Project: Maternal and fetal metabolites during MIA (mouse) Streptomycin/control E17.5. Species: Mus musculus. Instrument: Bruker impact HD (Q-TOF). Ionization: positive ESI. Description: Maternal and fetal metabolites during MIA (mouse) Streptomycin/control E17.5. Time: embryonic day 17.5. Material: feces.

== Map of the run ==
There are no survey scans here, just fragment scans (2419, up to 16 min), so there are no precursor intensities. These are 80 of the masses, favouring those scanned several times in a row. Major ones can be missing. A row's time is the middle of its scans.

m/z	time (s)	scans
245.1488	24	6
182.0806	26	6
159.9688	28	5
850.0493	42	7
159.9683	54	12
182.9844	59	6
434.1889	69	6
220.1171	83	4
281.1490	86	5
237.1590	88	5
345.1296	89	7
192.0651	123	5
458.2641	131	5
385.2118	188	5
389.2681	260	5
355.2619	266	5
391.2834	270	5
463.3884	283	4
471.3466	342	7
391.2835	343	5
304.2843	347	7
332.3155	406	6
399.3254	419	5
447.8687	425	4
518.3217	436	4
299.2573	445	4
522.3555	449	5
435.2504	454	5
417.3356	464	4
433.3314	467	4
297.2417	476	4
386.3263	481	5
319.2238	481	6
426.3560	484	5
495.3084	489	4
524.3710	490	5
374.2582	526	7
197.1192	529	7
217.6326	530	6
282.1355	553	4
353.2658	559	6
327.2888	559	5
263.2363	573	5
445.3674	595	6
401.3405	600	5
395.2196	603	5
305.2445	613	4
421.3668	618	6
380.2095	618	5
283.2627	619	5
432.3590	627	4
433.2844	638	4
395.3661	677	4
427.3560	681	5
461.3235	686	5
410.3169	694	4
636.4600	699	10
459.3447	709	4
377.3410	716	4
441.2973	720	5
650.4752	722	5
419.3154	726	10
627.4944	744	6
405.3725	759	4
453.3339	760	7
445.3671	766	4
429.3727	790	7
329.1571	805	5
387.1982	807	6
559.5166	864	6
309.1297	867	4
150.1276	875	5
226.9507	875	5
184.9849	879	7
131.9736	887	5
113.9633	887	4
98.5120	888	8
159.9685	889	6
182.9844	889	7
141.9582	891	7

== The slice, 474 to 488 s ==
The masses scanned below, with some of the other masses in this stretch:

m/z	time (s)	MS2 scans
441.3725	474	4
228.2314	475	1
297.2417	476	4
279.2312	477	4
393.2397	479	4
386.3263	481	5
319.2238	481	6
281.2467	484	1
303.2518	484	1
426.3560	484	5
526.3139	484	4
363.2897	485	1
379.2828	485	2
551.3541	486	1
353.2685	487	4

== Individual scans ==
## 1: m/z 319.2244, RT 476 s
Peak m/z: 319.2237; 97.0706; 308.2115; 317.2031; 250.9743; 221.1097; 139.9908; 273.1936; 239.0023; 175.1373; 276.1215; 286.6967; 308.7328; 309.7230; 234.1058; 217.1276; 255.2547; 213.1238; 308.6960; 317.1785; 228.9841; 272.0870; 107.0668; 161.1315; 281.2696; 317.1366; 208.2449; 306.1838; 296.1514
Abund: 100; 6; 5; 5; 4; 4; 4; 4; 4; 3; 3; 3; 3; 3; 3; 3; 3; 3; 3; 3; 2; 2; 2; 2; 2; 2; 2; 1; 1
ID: Ion formula C18H32NaO3+; adduct and structure open. Another ion of the same compound would help confirm this.

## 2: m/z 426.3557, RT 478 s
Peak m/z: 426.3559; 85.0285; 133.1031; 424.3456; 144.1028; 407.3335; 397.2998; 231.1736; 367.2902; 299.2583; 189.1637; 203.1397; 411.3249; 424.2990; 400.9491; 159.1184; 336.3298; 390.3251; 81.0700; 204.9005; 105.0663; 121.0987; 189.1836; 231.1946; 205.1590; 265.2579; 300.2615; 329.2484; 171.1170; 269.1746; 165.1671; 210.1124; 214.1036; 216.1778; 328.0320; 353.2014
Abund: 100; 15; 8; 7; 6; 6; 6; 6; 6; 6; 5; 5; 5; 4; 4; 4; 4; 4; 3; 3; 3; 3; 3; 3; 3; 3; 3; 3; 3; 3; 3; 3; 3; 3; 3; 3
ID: Best ion formula, uncertain: C25H48NO4+. This scan alone may not settle the call.

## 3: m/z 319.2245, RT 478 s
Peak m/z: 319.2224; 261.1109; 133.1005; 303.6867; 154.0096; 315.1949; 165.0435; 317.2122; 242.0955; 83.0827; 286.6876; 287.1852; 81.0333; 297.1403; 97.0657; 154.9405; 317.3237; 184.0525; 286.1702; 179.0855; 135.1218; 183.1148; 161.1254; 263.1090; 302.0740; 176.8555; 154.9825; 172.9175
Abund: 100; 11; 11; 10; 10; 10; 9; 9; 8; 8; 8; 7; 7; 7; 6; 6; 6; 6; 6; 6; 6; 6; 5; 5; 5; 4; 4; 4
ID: Ion formula C18H32NaO3+; adduct and structure open. Another ion of the same compound would help confirm this.

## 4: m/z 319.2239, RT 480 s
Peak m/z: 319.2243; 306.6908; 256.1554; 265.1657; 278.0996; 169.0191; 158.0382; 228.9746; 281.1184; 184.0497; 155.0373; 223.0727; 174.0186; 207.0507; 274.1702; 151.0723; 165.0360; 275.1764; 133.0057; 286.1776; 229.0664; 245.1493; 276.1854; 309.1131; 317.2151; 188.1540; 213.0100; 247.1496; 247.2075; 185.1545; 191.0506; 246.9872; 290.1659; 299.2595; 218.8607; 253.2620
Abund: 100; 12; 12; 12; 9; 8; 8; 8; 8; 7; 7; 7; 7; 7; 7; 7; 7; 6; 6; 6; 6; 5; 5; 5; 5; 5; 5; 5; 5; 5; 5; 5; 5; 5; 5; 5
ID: Ion formula C18H32NaO3+; adduct and structure open. Another ion of the same compound would help confirm this.

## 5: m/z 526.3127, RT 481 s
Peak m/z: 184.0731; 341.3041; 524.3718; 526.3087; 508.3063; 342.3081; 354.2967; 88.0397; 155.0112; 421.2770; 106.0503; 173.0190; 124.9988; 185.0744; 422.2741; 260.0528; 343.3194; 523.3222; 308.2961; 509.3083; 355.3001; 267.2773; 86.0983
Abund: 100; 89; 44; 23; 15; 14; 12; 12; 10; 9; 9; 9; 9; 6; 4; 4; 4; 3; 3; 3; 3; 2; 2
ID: [M+H]+ of LPS 18:0, C24H48NO9P.
Assigned peaks: 526.3087 C24H49NO9P+ precursor | 341.3041 C21H41O3+ | 260.0528 C6H15NO8P+ | 184.0731 C5H15NO4P+ | 124.9988 C2H6O4P+ | 106.0503 C3H8NO3+ | 88.0397 C3H6NO2+

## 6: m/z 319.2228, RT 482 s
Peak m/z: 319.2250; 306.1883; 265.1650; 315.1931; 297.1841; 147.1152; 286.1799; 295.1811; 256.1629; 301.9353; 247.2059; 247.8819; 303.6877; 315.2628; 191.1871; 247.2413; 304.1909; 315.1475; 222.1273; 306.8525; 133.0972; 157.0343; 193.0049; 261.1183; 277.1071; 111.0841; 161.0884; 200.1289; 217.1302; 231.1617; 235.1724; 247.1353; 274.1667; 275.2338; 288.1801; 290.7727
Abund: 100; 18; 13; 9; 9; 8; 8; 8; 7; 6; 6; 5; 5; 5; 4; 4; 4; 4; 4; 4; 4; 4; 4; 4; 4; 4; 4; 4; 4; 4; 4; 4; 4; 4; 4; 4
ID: Best ion formula, uncertain: C18H32NaO3+. Another ion of the same compound would help confirm this.

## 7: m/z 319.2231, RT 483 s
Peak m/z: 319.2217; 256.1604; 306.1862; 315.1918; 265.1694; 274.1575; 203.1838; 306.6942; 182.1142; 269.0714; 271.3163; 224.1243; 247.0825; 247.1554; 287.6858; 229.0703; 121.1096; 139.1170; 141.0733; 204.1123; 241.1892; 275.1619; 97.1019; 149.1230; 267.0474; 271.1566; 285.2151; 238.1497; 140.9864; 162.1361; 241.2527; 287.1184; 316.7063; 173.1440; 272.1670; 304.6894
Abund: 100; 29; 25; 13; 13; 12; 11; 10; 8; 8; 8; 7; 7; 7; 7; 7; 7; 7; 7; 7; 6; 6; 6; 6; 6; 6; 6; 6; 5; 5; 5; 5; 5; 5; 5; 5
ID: Best ion formula, uncertain: C18H32NaO3+. Another ion of the same compound would help confirm this. Some main peaks are unassigned, so the spectrum may be mixed.

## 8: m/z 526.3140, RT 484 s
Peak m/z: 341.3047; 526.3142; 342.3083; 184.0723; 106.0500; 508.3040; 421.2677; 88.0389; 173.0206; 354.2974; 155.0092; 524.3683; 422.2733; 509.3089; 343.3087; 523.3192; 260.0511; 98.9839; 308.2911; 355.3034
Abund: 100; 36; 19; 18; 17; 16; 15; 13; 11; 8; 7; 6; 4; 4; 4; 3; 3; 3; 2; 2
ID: Probably LPS 18:0, C24H48NO9P, as [M+H]+.
Assigned peaks: 526.3142 C24H49NO9P+ precursor | 341.3047 C21H41O3+ | 184.0723 C5H15NO4P+ | 173.0206 C3H10O6P+ | 155.0092 C3H8O5P+ | 106.0500 C3H8NO3+ | 88.0389 C3H6NO2+

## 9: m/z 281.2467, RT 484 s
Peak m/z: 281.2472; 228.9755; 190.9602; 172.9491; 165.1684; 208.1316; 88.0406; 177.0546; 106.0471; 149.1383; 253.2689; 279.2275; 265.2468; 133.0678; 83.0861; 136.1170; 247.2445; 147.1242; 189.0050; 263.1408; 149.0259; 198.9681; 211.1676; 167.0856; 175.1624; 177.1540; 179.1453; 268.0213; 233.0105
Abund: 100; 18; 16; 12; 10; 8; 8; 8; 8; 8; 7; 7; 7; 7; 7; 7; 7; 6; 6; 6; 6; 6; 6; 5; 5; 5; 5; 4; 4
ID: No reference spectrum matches. No confident formula.

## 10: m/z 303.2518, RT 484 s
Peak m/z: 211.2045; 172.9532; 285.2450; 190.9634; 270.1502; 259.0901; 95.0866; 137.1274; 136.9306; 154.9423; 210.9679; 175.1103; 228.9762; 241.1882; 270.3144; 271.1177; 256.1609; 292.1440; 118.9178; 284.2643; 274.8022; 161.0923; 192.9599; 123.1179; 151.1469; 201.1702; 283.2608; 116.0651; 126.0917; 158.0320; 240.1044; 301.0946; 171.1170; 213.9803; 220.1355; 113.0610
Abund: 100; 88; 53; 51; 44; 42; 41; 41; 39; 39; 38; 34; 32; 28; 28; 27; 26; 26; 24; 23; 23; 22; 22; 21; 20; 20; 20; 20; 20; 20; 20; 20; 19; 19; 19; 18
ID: Best ion formula, uncertain: C17H35O4+. Some main peaks are unassigned, so the spectrum may be mixed.

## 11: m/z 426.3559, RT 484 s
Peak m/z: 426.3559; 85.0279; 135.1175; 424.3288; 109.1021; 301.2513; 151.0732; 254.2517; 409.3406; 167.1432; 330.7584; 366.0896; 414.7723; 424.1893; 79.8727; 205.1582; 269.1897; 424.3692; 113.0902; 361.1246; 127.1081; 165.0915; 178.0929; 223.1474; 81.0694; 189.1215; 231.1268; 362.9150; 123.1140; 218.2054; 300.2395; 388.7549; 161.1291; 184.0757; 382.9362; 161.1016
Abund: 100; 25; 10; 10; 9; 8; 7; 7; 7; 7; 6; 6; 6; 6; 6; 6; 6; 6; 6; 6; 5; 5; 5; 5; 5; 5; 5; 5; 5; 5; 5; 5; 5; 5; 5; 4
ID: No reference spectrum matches. No confident formula. Fragments with one fitting formula: 167.1432 C11H19O+, 85.0279 C4H5O2+, 81.0694 C6H9+.

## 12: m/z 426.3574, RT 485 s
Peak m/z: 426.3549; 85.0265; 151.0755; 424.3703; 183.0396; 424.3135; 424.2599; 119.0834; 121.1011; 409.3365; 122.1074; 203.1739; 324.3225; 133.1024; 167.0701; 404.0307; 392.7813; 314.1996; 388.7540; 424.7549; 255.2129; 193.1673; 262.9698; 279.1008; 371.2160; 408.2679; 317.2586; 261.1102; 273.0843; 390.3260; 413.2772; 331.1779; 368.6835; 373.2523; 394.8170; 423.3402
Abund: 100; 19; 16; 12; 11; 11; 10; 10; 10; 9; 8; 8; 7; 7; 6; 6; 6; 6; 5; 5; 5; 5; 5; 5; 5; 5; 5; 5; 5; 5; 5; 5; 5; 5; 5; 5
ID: Ion formula C25H48NO4+; adduct and structure open. This scan alone may not settle the call.

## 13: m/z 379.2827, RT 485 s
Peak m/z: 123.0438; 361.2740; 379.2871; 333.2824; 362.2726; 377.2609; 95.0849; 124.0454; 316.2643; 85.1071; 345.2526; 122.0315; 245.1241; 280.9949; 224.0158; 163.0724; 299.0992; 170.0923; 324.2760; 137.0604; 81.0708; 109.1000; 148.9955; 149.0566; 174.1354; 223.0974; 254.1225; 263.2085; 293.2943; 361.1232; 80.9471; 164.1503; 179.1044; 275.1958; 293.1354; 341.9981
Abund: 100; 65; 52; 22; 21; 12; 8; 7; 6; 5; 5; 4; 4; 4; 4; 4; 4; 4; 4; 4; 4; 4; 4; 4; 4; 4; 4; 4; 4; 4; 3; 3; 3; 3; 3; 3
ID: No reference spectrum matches. Tentative formulas, best first: C23H39O4+, score 0.91. Assuming C23H39O4+: fragment formulas: 361.2740 C23H37O3+, 123.0438 C7H7O2+, 95.0849 C7H11+.

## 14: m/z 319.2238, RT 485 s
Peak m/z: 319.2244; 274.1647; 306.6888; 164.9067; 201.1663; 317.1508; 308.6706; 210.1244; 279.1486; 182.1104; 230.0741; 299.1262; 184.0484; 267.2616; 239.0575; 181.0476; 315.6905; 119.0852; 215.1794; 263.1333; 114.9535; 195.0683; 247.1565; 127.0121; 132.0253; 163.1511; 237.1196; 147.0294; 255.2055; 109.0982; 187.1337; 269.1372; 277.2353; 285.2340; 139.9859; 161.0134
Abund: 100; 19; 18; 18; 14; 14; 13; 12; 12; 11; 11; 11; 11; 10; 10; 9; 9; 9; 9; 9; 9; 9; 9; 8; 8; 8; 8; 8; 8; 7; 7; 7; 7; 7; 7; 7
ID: Best ion formula, uncertain: C18H32NaO3+. Another ion of the same compound would help confirm this. Some main peaks are unassigned, so the spectrum may be mixed.

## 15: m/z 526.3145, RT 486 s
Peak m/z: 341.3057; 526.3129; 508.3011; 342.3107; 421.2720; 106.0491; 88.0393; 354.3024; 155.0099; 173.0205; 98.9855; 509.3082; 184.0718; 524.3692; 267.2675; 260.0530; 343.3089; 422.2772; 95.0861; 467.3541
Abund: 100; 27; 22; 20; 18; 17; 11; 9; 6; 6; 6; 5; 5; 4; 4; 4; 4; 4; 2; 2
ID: Ion formula C24H49NO9P+; adduct and structure open.

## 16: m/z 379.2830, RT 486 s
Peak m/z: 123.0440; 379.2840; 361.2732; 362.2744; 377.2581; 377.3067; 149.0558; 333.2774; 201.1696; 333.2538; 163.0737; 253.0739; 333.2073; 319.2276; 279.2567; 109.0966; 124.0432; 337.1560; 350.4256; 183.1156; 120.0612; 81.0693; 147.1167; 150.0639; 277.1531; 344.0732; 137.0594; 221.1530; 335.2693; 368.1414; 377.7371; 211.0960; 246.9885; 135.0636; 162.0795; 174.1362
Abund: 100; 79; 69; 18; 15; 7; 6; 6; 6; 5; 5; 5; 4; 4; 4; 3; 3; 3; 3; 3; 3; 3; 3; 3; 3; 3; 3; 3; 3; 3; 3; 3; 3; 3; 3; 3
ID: Likely formula C23H38O4 ([M+H]+, ion C23H39O4+). This scan alone may not settle the call.
Assigned peaks: 379.2840 C23H39O4+ precursor | 361.2732 C23H37O3+ loss of H2O | 333.2774 C22H37O2+ loss of CH2O2 | 123.0440 C7H7O2+

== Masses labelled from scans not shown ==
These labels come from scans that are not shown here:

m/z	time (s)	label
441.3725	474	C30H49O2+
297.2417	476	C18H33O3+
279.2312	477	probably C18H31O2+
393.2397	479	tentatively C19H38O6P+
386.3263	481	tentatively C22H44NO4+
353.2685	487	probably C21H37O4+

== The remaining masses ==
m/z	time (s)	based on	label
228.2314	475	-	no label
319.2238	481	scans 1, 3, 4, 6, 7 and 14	probably C18H32NaO3+
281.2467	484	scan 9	no label
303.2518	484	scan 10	tentatively C17H35O4+ (the spectrum may be mixed)
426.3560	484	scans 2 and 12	tentatively C25H48NO4+
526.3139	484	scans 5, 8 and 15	LPS 18:0, C24H48NO9P [M+H]+
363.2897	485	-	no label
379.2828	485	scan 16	probably C23H38O4 [M+H]+
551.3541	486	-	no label